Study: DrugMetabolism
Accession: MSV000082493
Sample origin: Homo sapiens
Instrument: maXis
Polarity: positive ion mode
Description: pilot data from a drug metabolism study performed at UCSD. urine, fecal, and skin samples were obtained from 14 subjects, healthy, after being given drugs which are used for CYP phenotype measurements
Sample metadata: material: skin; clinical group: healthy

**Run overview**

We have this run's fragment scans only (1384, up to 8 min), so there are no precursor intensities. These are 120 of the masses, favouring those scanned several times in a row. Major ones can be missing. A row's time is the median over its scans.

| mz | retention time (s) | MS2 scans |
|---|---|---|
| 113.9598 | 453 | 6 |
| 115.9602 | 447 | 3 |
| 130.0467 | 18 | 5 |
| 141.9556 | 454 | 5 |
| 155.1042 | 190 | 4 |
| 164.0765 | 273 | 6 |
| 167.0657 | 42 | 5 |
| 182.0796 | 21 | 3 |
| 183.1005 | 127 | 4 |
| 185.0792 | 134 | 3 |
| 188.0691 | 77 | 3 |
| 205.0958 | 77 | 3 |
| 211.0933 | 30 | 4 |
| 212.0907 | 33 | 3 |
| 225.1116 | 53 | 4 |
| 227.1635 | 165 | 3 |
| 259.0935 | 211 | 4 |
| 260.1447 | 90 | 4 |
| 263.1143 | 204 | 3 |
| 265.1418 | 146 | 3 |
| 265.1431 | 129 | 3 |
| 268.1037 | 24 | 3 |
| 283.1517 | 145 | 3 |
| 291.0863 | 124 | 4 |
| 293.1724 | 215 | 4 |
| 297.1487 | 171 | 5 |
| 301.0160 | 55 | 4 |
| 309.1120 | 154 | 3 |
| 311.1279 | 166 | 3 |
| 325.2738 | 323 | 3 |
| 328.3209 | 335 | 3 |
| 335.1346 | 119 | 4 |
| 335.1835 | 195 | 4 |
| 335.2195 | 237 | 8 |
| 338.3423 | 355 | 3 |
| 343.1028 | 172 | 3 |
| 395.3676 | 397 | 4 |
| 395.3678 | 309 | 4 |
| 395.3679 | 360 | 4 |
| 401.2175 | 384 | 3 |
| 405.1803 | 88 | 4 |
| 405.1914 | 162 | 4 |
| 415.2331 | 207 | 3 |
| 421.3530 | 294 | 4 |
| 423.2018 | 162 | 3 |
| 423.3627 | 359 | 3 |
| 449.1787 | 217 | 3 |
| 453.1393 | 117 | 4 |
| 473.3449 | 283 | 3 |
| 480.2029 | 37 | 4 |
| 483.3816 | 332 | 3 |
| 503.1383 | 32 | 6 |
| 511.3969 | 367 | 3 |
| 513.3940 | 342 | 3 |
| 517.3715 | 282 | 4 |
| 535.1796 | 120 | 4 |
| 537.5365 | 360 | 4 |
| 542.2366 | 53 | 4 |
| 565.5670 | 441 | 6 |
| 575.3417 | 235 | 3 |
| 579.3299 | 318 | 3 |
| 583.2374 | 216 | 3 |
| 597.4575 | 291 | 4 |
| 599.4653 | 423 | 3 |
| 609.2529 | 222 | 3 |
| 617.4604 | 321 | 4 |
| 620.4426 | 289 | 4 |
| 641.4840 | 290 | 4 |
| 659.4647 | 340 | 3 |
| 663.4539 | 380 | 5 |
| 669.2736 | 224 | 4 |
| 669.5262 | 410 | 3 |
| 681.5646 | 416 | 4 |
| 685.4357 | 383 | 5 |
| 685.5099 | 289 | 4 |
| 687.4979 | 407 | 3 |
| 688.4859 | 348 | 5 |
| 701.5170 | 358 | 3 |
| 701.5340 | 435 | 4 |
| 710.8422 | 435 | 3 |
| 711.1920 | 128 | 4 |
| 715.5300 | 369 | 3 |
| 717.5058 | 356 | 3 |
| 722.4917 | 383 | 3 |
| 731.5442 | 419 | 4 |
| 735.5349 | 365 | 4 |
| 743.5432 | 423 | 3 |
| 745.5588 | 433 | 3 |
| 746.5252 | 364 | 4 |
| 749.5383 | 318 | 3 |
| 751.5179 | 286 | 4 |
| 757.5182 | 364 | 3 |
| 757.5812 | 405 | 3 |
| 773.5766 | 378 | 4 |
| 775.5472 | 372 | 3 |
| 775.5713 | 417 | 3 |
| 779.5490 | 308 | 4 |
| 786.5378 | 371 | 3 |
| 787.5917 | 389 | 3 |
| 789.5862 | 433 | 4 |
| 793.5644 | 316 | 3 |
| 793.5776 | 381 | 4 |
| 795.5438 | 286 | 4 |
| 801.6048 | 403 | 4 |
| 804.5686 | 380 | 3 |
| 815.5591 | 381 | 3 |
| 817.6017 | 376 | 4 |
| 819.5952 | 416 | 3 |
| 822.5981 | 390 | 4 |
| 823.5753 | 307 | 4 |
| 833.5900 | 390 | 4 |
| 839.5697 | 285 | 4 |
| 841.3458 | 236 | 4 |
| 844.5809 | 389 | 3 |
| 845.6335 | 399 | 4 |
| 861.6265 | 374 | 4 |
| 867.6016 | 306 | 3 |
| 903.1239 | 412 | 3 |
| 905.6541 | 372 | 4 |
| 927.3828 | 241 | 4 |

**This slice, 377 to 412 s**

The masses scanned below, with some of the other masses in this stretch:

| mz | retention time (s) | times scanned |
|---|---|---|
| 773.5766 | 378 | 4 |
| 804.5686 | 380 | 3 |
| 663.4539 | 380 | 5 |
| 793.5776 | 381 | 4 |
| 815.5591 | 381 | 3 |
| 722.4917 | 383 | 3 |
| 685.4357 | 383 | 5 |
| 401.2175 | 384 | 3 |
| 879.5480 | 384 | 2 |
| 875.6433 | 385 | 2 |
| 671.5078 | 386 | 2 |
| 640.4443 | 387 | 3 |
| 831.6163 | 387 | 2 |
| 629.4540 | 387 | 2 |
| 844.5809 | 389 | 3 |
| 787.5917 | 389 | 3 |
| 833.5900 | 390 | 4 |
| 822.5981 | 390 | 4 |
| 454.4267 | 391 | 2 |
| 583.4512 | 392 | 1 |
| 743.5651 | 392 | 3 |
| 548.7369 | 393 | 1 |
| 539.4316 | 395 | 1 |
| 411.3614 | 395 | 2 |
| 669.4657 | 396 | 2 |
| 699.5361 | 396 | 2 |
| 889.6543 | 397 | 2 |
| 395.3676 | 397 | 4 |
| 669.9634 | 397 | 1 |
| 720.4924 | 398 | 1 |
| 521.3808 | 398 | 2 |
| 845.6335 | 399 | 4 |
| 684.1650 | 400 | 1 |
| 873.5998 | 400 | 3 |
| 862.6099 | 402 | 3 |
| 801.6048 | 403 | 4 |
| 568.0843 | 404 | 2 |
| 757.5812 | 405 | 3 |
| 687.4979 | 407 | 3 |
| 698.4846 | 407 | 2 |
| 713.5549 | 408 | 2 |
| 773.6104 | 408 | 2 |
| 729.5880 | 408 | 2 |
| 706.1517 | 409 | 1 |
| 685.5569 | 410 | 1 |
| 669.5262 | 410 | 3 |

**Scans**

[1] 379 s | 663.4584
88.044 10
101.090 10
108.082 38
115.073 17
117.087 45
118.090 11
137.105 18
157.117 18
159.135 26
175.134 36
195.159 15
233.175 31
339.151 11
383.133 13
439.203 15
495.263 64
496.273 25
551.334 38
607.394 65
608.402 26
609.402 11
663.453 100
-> Ion C42H64O4P+, likely [M+H]+ of C42H63O4P; structure open.

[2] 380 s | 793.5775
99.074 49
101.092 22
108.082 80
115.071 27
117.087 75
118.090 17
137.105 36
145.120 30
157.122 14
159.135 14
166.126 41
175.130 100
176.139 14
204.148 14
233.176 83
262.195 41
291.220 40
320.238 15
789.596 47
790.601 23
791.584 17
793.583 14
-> Ion formula probably C44H83NaO8P+. Another ion of the same compound would help confirm this.

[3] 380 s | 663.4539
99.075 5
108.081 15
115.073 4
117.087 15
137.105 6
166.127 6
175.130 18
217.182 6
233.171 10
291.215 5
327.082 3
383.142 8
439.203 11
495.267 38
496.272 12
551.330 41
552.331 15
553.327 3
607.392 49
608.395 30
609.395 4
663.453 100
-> Tentative: Tris(2,4-di-tert-butylphenyl)phosphate (C42H63O4P, [M+H]+), c1(C(C)(C)C)ccc(OP(=O)(Oc2ccc(C(C)(C)C)cc2C(C)(C)C)Oc2ccc(C(C)(C)C)cc2C(C)(C)C)c(C(C)(C)C)c1, or a close isomer. Compound class: Organic acids and derivatives > Organic phosphoric acids and derivatives.
Peak assignments: 383.142 C22H24O4P+ | 439.203 C26H32O4P+ | 495.267 C30H40O4P+ | 551.330 C34H48O4P+ | 607.392 C38H56O4P+ (C4H8 lost) | 663.453 C42H64O4P+ (precursor)

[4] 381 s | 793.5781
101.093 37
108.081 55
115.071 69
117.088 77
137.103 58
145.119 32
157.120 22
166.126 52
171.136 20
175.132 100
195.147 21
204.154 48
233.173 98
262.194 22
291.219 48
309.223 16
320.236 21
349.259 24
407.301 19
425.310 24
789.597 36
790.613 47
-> Ion formula probably C44H83NaO8P+. Another ion of the same compound would help confirm this. Much of the strong signal is not assigned to this ion.

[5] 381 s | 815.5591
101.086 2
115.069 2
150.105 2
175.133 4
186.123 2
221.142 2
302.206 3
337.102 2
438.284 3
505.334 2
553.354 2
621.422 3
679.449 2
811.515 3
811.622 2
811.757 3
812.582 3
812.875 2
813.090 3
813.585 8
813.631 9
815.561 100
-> Ion formula probably C46H81NaO8P+. Another ion of the same compound would help confirm this.

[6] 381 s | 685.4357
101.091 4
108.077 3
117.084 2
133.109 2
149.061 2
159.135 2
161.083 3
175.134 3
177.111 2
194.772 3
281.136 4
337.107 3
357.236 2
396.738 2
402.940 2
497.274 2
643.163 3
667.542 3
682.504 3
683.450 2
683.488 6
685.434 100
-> Appears at about the same time as scan 3, and the two masses fit one molecule, C42H63O4P, as [M+H]+ there and [M+Na]+ here. The ion is then C42H63NaO4P+.

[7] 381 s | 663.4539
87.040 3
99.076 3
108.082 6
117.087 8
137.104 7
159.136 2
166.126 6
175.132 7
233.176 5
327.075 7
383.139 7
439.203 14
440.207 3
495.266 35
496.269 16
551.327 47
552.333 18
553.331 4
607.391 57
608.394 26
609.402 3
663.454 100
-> Putatively Tris(2,4-di-tert-butylphenyl)phosphate (C42H63O4P, [M+H]+): CC(C)(C)c1ccc(OP(=O)(Oc2ccc(C(C)(C)C)cc2C(C)(C)C)Oc2ccc(C(C)(C)C)cc2C(C)(C)C)c(C(C)(C)C)c1. Class: Organic acids and derivatives / Organic phosphoric acids and derivatives.
Peak assignments: 327.075 C18H16O4P+ | 383.139 C22H24O4P+ | 439.203 C26H32O4P+ | 495.266 C30H40O4P+ | 551.327 C34H48O4P+ | 607.391 C38H56O4P+ (C4H8 lost) | 609.402 C38H58O4P+ (C4H6 lost) | 663.454 C42H64O4P+ (precursor)

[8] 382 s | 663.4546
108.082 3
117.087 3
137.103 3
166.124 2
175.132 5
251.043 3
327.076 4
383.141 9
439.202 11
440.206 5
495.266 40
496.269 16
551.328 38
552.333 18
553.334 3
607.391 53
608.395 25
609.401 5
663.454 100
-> [M+H]+, C42H63O4P, CC(C)(C)c1ccc(OP(=O)(Oc2ccc(C(C)(C)C)cc2C(C)(C)C)Oc2ccc(C(C)(C)C)cc2C(C)(C)C)c(C(C)(C)C)c1, Tris(2,4-di-tert-butylphenyl)phosphate [level 2]. Class: Organic phosphoric acids and derivatives.
Peak assignments: 383.141 C22H24O4P+ | 439.202 C26H32O4P+ | 495.266 C30H40O4P+ | 551.328 C34H48O4P+ | 607.391 C38H56O4P+ (C4H8 lost) | 663.454 C42H64O4P+ (precursor)

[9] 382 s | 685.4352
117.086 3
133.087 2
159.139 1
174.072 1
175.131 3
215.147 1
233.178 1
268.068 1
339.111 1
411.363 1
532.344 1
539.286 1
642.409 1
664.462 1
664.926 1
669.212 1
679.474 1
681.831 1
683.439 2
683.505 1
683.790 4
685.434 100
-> Elutes with scan 7, and the two masses fit one molecule, C42H63O4P, as [M+H]+ there and [M+Na]+ here. So this ion is probably C42H63NaO4P+.

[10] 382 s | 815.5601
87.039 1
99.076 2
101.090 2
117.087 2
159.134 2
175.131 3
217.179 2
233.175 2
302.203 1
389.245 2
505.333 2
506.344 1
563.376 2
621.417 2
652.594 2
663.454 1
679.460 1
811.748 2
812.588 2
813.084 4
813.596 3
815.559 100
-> Ion formula probably C46H81NaO8P+. Another ion of the same compound would help confirm this.

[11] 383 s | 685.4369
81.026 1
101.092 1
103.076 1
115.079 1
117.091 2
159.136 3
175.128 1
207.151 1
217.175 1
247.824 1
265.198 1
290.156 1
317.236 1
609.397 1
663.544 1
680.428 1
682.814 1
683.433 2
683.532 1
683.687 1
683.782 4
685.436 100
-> Elutes with scan 7, and together they fit one molecule, C42H63O4P, as [M+H]+ there and [M+Na]+ here. So this ion is probably C42H63NaO4P+.

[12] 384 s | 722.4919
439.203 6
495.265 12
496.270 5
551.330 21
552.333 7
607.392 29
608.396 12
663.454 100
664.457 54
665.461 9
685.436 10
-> Tentative formulas, best first: C37H73NO10P+ 0.09.

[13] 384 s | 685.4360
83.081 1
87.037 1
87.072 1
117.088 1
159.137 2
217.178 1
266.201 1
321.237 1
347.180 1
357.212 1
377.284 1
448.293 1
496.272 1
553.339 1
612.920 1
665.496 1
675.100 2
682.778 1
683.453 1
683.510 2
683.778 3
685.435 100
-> Comes out with scan 7, and together they fit one molecule, C42H63O4P, as [M+H]+ there and [M+Na]+ here. That would make the ion C42H63NaO4P+.

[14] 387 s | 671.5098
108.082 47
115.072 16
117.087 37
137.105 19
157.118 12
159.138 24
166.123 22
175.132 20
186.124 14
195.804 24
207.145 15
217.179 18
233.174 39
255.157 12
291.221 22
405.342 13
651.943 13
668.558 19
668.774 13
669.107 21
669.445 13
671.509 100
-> Low-mass fragments fit 166.123 C10H16NO+, 108.082 C7H10N+.

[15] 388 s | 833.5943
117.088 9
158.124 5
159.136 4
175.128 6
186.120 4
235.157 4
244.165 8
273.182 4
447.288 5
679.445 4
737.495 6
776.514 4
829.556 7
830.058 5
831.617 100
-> Ion formula probably C48H83NO8P+. What was isolated is the M+1 isotope of that ion.

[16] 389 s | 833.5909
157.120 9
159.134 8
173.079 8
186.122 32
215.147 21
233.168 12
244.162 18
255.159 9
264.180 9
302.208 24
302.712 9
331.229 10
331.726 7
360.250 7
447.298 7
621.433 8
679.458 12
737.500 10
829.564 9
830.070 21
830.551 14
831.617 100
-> Ion formula probably C48H83NO8P+. What was isolated is the M+1 isotope of that ion.

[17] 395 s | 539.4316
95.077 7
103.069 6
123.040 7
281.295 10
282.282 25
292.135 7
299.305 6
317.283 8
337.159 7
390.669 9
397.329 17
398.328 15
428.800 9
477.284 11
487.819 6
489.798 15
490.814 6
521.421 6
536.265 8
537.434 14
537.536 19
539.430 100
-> Ion formula probably C32H59O6+. The call may need more than this one scan.

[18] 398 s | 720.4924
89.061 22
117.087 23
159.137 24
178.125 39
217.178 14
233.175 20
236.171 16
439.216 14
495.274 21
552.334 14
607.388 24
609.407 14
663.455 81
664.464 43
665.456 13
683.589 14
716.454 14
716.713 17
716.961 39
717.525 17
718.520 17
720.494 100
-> Low-mass fragments fit 89.061 C4H9O2+. Commonly read as 89.061 (polyethylene glycol unit), though other structures fit.

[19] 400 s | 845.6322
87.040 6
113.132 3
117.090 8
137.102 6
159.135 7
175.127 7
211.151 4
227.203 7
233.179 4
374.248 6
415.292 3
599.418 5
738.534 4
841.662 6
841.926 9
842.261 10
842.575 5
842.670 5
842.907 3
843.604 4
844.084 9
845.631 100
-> Low-mass fragments fit 113.132 C8H17+.

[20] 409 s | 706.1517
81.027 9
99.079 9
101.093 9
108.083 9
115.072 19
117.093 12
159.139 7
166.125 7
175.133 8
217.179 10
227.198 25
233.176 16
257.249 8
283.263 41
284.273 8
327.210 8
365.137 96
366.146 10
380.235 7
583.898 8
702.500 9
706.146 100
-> Low-mass fragments fit 159.139 C9H19O2+.

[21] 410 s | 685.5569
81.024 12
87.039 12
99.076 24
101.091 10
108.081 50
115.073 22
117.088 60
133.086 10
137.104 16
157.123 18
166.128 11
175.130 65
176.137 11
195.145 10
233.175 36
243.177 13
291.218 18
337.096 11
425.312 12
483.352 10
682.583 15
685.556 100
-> Low-mass fragments fit 157.123 C9H17O2+, 108.081 C7H10N+.

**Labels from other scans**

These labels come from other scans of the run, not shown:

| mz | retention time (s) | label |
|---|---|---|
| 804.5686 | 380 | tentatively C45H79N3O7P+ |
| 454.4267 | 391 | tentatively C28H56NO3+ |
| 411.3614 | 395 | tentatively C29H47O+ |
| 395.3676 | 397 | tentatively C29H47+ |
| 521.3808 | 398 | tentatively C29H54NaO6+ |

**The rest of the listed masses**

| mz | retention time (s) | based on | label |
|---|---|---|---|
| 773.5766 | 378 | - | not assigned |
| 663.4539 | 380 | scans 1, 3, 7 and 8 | putatively Tris(2,4-di-tert-butylphenyl)phosphate, C42H63O4P [M+H]+, usually a lab contaminant |
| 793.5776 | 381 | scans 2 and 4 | tentatively C44H83NaO8P+ |
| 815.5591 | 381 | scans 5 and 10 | tentatively C46H81NaO8P+ |
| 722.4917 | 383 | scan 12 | not assigned |
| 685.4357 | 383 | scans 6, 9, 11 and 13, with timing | probably [M+Na]+ of the molecule that gives 663.4539 (putatively Tris(2,4-di-tert-butylphenyl)phosphate), usually a lab contaminant |
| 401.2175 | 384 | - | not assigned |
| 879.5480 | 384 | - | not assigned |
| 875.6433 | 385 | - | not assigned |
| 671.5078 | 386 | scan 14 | not assigned |
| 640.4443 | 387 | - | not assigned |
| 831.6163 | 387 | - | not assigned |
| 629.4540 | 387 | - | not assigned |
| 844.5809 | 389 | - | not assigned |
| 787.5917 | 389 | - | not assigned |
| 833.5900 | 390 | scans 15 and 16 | perhaps an isotope peak of C48H83NO8P+ |
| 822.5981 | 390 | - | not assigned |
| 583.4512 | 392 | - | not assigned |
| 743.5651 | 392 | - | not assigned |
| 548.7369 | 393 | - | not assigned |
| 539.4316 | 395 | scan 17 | tentatively C32H59O6+ |
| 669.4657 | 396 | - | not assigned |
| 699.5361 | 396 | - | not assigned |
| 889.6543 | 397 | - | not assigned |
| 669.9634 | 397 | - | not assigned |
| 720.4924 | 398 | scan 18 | not assigned |
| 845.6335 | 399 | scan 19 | not assigned |
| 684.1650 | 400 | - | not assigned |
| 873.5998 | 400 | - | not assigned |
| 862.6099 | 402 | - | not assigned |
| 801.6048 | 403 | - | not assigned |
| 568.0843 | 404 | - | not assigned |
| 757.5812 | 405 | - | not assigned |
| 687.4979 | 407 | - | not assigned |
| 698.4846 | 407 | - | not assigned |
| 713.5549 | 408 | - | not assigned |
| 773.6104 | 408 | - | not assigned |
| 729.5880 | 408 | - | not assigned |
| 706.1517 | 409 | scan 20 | not assigned |
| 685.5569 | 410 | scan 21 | not assigned |
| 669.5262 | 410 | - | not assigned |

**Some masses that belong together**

- At 380 s, 2 masses probably come from one molecule, putatively Tris(2,4-di-tert-butylphenyl)phosphate (C42H63O4P), usually a lab contaminant: 663.4539 [M+H]+ and 685.4357 [M+Na]+.